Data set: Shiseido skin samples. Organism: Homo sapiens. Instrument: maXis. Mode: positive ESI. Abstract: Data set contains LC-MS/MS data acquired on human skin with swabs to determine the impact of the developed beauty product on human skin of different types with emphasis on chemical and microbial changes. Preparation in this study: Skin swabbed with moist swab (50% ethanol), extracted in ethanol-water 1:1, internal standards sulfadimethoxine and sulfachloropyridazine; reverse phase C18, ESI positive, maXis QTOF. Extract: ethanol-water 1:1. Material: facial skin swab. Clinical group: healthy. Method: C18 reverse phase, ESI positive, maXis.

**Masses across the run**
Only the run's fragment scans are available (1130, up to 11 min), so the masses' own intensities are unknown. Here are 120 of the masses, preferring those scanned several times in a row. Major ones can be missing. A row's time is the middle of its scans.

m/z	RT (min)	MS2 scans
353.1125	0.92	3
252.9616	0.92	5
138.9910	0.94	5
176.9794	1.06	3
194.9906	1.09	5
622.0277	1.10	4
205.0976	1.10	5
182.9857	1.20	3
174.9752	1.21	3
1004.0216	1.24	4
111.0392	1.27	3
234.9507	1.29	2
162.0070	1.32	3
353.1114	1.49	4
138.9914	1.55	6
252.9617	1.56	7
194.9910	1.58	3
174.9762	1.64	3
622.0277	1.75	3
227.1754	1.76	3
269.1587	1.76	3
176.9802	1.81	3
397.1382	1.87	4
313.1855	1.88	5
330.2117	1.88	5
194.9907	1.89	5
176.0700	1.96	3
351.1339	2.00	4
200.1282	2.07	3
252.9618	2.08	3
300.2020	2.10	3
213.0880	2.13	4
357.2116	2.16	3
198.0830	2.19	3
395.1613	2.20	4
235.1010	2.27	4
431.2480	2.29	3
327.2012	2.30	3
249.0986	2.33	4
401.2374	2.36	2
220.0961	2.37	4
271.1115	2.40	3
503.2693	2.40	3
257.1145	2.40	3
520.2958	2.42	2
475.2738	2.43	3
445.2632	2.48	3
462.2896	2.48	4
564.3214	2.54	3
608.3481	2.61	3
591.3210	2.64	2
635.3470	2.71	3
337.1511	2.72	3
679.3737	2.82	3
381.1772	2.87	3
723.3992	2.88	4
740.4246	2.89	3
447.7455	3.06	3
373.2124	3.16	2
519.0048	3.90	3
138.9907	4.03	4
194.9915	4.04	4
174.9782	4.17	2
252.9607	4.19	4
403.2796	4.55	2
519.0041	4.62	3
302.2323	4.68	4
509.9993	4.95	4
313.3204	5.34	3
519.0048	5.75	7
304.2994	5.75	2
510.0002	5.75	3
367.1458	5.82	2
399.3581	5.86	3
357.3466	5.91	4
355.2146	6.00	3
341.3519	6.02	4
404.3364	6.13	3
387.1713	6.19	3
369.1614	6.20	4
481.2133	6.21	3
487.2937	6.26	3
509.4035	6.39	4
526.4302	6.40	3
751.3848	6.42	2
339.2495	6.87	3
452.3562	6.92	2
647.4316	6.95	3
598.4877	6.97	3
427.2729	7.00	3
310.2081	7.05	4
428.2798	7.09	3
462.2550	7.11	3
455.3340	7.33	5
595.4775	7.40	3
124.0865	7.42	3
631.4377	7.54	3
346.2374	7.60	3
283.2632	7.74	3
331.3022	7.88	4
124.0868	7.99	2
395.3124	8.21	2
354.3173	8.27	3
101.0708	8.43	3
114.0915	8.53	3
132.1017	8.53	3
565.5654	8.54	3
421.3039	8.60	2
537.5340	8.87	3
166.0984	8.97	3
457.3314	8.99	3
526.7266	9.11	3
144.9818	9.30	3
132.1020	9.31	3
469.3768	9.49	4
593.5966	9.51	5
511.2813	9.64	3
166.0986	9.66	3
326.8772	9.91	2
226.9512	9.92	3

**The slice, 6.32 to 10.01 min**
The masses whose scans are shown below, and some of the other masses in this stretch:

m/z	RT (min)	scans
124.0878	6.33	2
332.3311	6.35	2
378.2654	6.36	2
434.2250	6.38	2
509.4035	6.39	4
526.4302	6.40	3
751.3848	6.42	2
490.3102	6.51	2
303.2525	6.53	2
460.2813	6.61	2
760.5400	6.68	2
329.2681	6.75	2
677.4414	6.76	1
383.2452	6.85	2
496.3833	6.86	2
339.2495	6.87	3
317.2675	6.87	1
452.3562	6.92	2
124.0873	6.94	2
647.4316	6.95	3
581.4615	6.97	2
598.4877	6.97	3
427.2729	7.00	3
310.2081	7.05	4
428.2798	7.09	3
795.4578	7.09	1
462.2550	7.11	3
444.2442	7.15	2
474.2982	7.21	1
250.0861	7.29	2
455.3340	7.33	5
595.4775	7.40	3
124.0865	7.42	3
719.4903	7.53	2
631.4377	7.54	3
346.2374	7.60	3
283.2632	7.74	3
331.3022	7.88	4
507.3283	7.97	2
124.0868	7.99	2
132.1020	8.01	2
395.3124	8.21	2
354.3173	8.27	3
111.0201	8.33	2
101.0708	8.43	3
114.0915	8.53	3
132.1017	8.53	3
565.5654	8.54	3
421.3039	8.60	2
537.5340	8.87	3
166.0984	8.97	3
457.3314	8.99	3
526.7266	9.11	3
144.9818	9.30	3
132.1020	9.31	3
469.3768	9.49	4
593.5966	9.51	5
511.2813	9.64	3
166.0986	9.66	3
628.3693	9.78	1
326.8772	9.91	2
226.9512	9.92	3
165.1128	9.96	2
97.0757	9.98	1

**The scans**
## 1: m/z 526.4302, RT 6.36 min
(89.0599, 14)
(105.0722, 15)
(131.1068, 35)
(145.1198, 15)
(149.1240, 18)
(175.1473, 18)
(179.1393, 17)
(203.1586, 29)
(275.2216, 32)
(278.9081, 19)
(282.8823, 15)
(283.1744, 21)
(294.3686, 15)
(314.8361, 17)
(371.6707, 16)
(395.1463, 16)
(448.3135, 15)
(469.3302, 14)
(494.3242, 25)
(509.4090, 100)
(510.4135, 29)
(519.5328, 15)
Ion formula probably C27H60NO8+. This ion alone may not settle the call.

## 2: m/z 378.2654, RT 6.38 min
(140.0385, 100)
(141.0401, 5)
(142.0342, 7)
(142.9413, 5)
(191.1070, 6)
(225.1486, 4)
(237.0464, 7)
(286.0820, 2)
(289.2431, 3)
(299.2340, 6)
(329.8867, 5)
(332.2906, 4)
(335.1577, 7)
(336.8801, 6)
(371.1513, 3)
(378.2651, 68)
C19H40NO4S+; most likely C19H39NO4S as [M+H]+. No structure assigned. A better scan would help confirm this.
Structure candidates for C19H39NO4S [M+H]+, most likely first:
2-[hexadecanoyl(methyl)amino]ethanesulfonic acid, CCCCCCCCCCCCCCCC(=O)N(C)CCS(=O)(=O)O, p=25%
3-(hexadecanoylamino)propane-1-sulfonic acid, CCCCCCCCCCCCCCCC(=O)NCCCS(=O)(=O)O, p=19%
1-(hexadecanoylamino)propane-2-sulfonic acid, CCCCCCCCCCCCCCCC(=O)NCC(C)S(=O)(=O)O, p=3%
something else, p=53%
Assigned peaks:
378.2651: C19H40NO4S+ precursor
191.1070: C12H15O2+
140.0385: C3H10NO3S+

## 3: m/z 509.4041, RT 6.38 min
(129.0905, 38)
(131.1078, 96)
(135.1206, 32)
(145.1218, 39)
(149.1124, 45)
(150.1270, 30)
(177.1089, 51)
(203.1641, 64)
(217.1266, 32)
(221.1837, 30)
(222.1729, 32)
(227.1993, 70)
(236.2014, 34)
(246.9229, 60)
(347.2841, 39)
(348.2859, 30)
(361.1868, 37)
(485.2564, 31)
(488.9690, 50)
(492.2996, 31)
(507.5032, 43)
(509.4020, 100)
Ion formula probably C27H57O8+. A better scan would help confirm this. Much of the strong signal is not assigned to this ion.

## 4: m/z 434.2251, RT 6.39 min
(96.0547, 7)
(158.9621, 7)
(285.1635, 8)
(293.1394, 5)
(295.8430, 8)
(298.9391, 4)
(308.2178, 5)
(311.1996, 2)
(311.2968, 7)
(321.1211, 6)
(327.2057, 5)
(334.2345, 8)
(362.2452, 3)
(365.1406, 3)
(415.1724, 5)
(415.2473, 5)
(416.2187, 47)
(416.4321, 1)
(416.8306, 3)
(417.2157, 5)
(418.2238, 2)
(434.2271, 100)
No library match. Formula candidates: C18H38NNaO7P+ 0.20.

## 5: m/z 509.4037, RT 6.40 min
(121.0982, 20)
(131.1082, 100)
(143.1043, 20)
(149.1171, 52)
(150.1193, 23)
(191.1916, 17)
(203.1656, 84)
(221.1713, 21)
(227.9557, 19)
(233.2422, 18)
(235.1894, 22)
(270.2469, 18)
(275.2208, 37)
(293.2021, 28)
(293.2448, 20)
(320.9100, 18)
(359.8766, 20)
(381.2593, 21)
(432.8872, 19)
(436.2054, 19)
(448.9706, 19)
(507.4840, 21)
Ion formula probably C27H57O8+. A better scan would help confirm this. Much of the strong signal is not assigned to this ion.

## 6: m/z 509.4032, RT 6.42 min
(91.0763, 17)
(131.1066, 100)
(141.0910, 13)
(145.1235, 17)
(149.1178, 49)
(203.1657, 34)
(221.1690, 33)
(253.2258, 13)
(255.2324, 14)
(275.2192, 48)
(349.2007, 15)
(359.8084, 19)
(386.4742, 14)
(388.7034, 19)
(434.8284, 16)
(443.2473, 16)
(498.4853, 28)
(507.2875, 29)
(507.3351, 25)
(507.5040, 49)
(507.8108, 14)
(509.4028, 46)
Ion formula probably C27H57O8+. A better scan would help confirm this. Much of the strong signal is not assigned to this ion.

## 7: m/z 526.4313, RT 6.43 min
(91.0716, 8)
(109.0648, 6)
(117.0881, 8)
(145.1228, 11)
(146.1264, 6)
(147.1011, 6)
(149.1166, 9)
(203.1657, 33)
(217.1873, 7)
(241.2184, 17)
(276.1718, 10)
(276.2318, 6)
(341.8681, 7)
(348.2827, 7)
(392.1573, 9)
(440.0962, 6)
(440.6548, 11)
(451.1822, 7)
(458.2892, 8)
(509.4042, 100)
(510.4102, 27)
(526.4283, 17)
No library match. Formula candidates: C34H56NO3+ 0.12. Precursor loses NH3 to 509.4042. Low-mass fragments fit 149.1166 C7H17O3+.

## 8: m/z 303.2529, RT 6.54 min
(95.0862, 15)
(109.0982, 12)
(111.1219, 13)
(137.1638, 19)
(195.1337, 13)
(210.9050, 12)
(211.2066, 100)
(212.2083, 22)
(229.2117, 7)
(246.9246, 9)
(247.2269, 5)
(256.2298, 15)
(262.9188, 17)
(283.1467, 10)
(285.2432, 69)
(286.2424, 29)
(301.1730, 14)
A weak lead: MG 14:0, C17H34O4, [M+H]+. A better scan would help confirm this.
Assigned peaks:
285.2432: C17H33O3+
247.2269: C14H31O3+
211.2066: C14H27O+
95.0862: C7H11+

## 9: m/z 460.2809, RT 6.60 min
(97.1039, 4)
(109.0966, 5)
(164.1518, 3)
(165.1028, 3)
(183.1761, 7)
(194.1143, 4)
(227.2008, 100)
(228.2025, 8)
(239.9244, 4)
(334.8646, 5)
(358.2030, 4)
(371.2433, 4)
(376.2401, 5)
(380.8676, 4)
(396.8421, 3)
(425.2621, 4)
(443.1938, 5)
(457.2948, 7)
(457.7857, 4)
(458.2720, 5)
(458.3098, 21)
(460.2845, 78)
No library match. Formula candidates: C21H44NNaO6P+ 0.10.

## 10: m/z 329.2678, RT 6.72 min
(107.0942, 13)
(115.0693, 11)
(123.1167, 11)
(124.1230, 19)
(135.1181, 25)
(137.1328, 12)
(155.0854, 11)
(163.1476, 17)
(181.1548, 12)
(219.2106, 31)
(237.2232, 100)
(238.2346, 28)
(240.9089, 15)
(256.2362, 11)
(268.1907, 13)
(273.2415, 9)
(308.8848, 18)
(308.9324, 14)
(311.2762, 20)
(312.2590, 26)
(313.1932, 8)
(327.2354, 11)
C19H37O4+; most likely C19H36O4 as [M+H]+. No structure assigned.
Assigned peaks:
273.2415: C16H33O3+
237.2232: C16H29O+
219.2106: C16H27+
163.1476: C12H19+
137.1328: C10H17+
135.1181: C10H15+
123.1167: C9H15+

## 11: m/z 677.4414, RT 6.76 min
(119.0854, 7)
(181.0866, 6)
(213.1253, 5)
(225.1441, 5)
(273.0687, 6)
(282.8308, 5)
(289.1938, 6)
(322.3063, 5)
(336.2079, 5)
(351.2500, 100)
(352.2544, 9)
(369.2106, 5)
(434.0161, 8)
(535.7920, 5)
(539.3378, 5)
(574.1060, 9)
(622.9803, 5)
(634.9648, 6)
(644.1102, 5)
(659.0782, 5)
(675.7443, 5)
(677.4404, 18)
Tentatively CCCCCCCCCCCC(=O)OCCOCCOCCOCCOCCOCCOCCOCCOCCOCCOC or a related isomer (C33H66O12, [M+Na]+). This ion alone may not settle the call.
Assigned peaks:
677.4404: C33H66NaO12+ precursor
539.3378: C26H51O11+
225.1441: C11H22NaO3+
181.0866: C10H13O3+
119.0854: C9H11+

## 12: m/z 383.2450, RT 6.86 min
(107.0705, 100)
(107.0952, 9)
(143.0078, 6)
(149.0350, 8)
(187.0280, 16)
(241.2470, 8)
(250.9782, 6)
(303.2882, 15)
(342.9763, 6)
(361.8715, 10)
C18H39O6S+; most likely C18H38O6S as [M+H]+. No structure assigned. This ion alone may not settle the call.
Assigned peaks:
303.2882: C18H39O3+
187.0280: C4H11O6S+
107.0705: C4H11O3+

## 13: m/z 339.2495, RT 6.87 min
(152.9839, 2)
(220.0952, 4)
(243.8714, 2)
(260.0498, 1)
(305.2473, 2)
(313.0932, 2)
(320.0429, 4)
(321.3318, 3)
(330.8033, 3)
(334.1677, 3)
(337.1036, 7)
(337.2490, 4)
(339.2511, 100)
Ion formula probably C18H36NaO4+. This ion alone may not settle the call.

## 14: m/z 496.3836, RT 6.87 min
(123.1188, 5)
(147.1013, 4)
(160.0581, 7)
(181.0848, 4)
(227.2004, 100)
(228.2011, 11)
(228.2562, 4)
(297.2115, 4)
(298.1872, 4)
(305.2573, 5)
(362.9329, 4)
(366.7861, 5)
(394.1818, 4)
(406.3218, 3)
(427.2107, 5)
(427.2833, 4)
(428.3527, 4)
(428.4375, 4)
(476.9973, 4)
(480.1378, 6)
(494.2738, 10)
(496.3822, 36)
Likely CCCCCCCCCCCC(=O)OCCOCCOCCOCCOCCOCCOC or a close isomer (C25H50O8, [M+NH4]+). Class: Fatty Acyls. A better scan would help confirm this.
Assigned peaks:
496.3822: C25H54NO8+ precursor
298.1872: C12H28NO7+
227.2004: C14H27O2+
147.1013: C7H15O3+
123.1188: C9H15+

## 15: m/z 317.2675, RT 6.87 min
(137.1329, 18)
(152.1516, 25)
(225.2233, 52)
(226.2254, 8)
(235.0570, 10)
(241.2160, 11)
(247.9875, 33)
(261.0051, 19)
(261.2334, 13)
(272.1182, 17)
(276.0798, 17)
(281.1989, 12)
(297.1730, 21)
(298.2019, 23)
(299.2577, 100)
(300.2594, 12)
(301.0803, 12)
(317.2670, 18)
A weak lead: MG 15:0, C18H36O4, [M+H]+.

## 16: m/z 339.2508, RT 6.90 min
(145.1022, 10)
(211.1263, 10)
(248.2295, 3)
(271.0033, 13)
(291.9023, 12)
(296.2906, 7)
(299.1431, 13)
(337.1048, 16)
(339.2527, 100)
Elutes with scan 15, and the two masses fit one molecule, C18H36O4, as [M+H]+ there and [M+Na]+ here. That would make the ion C18H36NaO4+.

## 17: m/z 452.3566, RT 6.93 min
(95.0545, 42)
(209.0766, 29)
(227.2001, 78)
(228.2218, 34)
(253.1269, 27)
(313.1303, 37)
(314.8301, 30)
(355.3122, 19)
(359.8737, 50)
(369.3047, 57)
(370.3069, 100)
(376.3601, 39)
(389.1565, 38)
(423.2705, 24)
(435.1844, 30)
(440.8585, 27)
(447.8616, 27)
Ion formula C23H50NO7+; adduct and structure open. A better scan would help confirm this.

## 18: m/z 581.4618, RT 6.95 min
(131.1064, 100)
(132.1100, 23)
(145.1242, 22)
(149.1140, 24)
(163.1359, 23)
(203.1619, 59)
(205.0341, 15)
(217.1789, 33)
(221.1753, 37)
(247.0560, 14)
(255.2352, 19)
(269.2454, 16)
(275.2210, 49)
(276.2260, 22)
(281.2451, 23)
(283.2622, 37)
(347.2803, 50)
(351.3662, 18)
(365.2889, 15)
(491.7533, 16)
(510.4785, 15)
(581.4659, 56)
C31H65O9+; most likely C31H64O9 as [M+H]+. No structure assigned.

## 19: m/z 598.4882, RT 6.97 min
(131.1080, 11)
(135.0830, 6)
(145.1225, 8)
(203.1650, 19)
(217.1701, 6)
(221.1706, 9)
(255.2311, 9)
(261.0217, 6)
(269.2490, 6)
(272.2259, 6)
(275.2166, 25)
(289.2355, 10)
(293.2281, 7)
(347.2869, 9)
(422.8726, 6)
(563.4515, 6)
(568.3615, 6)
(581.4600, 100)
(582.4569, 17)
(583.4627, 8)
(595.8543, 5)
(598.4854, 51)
Appears at about the same time as scan 18, and together they fit one molecule, C31H64O9, as [M+H]+ there and [M+NH4]+ here. That would make the ion C31H68NO9+.
Structure candidates for C31H64O9 [M+NH4]+, most likely first:
OCCCCOCCCCOCCCCOCCCCOCCCCOCCCCOCCCCOCCCO (in silico), p=10%
something else, p=90%
Assigned peaks:
598.4854: C31H68NO9+ precursor
582.4569: C30H64NO9+
581.4600: C31H65O9+
563.4515: C31H63O8+
293.2281: C22H29+
289.2355: C16H33O4+
269.2490: C17H33O2+
255.2311: C16H31O2+
203.1650: C11H23O3+
145.1225: C8H17O2+
131.1080: C7H15O2+

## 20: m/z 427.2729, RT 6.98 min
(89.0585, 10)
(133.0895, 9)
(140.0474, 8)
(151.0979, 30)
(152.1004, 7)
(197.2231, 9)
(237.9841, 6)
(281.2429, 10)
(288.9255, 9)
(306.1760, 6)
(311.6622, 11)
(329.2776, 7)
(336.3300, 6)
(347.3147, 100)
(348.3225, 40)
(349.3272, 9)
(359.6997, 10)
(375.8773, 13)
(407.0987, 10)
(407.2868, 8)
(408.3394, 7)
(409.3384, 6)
Likely 2-[2-(2-tetradecoxyethoxy)ethoxy]ethyl hydrogen sulfate, CCCCCCCCCCCCCCOCCOCCOCCOS(=O)(=O)O or a close isomer (C20H42O7S, [M+H]+). Class: Organic sulfuric acids and derivatives.
Assigned peaks:
347.3147: C20H43O4+
151.0979: C6H15O4+
89.0585: C4H9O2+

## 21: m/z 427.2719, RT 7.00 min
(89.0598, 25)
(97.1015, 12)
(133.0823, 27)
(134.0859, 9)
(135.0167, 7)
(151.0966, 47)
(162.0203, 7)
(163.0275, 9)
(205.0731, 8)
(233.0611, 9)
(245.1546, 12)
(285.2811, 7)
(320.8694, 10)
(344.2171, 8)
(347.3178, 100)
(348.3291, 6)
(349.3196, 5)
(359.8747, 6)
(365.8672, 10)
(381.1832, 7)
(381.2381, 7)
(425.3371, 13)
Likely 2-[2-(2-tetradecoxyethoxy)ethoxy]ethyl hydrogen sulfate, CCCCCCCCCCCCCCOCCOCCOCCOS(=O)(=O)O or a close isomer (C20H42O7S, [M+H]+). Class: Organic sulfuric acids and derivatives.
Assigned peaks:
347.3178: C20H43O4+
285.2811: C18H37O2+
205.0731: C8H13O6+
151.0966: C6H15O4+
97.1015: C7H13+
89.0598: C4H9O2+

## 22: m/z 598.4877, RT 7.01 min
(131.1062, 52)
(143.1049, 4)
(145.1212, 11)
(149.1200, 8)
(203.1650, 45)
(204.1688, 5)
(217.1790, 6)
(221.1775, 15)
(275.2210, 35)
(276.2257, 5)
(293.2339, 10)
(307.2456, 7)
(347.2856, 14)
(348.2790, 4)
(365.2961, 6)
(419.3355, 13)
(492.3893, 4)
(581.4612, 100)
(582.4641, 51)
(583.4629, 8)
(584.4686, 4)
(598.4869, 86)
Appears at about the same time as scan 18, and the two masses fit one molecule, C31H64O9, as [M+H]+ there and [M+NH4]+ here. The ion is then C31H68NO9+.
Assigned peaks:
598.4869: C31H68NO9+ precursor
582.4641: C30H64NO9+
581.4612: C31H65O9+
293.2339: C15H33O5+
275.2210: C15H31O4+
217.1790: C12H25O3+
203.1650: C11H23O3+
145.1212: C8H17O2+
143.1049: C8H15O2+
131.1062: C7H15O2+

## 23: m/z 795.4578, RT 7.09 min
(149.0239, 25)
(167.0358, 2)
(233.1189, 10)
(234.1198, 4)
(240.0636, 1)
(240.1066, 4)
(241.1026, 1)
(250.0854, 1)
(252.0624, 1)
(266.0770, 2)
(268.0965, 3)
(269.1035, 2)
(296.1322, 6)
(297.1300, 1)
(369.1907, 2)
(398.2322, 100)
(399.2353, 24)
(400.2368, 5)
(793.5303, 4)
Likely Diethylamino hydroxybenzoyl hexyl benzoate, CCCCCCOC(=O)c1ccccc1C(=O)c1ccc(N(CC)CC)cc1O or a close isomer (C24H31NO4, [2M+H]+). This ion alone may not settle the call.
Assigned peaks:
398.2322: C24H32NO4+
296.1322: C11H22NO8+
233.1189: C14H17O3+
149.0239: C8H5O3+

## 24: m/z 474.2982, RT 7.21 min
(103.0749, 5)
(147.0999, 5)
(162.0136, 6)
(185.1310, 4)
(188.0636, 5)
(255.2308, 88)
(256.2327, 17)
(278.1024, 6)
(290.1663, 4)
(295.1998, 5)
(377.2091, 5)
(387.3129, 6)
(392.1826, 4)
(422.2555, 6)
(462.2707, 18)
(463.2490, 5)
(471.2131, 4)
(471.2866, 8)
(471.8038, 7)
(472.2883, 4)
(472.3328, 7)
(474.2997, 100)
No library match. Formula candidates: C24H45NO6P+ 0.17.

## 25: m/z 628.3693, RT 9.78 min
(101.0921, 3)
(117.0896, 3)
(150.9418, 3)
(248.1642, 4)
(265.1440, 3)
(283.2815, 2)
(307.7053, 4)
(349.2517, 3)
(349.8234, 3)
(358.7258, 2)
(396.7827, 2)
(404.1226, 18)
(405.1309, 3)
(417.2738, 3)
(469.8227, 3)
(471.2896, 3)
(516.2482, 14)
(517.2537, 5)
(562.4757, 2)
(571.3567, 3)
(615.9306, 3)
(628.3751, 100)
[M+H]+ of C38H49N3O5; best candidate, uncertain: Bemotrizinol, CCCCC(CC)COc1ccc(-c2nc(-c3ccc(OC)cc3)nc(-c3ccc(OCC(CC)CCCC)cc3O)n2)c(O)c1. A better scan would help confirm this.
Structure candidates for C38H49N3O5 [M+H]+, most likely first:
Bemotrizinol, CCCCC(CC)COc1ccc(-c2nc(-c3ccc(OC)cc3)nc(-c3ccc(OCC(CC)CCCC)cc3O)n2)c(O)c1, p=52%
CCCCC(CC)COc1cc(O)cc(-c2nc(-c3ccc(OC)cc3)nc(-c3ccc(OCC(CC)CCCC)cc3O)n2)c1, p=3%
something else, p=45%
Assigned peaks:
628.3751: C38H50N3O5+ precursor
571.3567: C36H47N2O4+
516.2482: C30H34N3O5+
417.2738: C24H37N2O4+
404.1226: C22H18N3O5+
265.1440: C15H21O4+
248.1642: C15H22NO2+

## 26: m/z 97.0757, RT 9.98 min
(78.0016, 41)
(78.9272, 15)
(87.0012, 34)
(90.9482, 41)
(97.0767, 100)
Ion formula probably C5H9N2+.

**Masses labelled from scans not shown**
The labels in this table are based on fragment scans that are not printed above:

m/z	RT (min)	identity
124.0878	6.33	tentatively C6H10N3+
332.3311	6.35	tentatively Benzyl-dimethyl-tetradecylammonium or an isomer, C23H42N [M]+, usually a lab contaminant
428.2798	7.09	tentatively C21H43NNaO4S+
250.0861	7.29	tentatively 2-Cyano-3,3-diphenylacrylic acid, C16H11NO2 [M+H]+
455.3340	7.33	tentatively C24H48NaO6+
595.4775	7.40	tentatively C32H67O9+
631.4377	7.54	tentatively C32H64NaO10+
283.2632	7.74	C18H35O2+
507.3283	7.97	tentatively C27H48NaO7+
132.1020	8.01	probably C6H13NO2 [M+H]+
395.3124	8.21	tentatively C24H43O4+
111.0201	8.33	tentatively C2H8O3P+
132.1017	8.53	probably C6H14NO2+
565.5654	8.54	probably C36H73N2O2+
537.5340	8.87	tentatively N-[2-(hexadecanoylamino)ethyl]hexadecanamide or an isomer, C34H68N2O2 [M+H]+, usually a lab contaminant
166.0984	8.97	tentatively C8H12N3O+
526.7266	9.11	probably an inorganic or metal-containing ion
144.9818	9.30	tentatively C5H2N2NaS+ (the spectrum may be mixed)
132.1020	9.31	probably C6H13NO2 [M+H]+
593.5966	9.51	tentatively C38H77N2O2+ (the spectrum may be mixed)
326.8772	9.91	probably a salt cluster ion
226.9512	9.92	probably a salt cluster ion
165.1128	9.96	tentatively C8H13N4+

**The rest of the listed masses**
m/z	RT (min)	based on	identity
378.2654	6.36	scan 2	probably C19H39NO4S [M+H]+
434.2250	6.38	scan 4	unknown
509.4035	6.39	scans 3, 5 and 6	tentatively C27H57O8+ (the spectrum may be mixed)
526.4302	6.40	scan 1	tentatively C27H60NO8+
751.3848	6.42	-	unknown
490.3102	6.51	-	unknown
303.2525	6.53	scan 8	tentatively MG 14:0, C17H34O4 [M+H]+
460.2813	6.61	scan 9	unknown
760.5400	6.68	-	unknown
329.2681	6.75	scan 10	probably C19H36O4 [M+H]+
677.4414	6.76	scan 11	tentatively CCCCCCCCCCCC(=O)OCCOCCOCCOCCOCCOCCOCCOCCOCCOCCOC or an isomer, C33H66O12 [M+Na]+, usually a lab contaminant
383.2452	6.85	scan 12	probably C18H38O6S [M+H]+
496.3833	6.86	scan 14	likely CCCCCCCCCCCC(=O)OCCOCCOCCOCCOCCOCCOC or an isomer, C25H50O8 [M+NH4]+, usually a lab contaminant
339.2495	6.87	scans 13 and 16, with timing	probably [M+Na]+ of the molecule that gives 317.2675 (tentatively MG 15:0)
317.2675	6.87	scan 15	tentatively MG 15:0, C18H36O4 [M+H]+
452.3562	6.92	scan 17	probably C23H50NO7+
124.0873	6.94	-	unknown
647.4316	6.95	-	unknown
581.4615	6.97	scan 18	probably C31H64O9 [M+H]+
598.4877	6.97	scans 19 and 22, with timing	probably [M+NH4]+ of the molecule that gives 581.4615 (C31H64O9)
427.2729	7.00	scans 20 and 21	likely 2-[2-(2-tetradecoxyethoxy)ethoxy]ethyl hydrogen sulfate or an isomer, C20H42O7S [M+H]+, usually a lab contaminant
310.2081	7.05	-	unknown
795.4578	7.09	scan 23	likely Diethylamino hydroxybenzoyl hexyl benzoate or an isomer, C24H31NO4 [2M+H]+
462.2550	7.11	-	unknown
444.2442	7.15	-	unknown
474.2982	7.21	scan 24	unknown
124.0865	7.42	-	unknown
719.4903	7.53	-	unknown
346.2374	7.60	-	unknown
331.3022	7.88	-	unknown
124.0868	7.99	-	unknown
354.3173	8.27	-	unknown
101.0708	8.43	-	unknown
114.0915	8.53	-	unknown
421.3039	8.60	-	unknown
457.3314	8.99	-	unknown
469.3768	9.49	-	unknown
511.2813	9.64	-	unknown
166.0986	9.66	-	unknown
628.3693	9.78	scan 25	tentatively Bemotrizinol, C38H49N3O5 [M+H]+, usually a lab contaminant
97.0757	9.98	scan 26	tentatively C5H9N2+

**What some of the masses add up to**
- At 6.87 min, 2 masses probably come from one molecule, tentatively MG 15:0 (C18H36O4): 317.2675 [M+H]+ and 339.2495 [M+Na]+.
- At 6.97 min, 2 masses probably come from one molecule, C31H64O9: 581.4615 [M+H]+ and 598.4877 [M+NH4]+.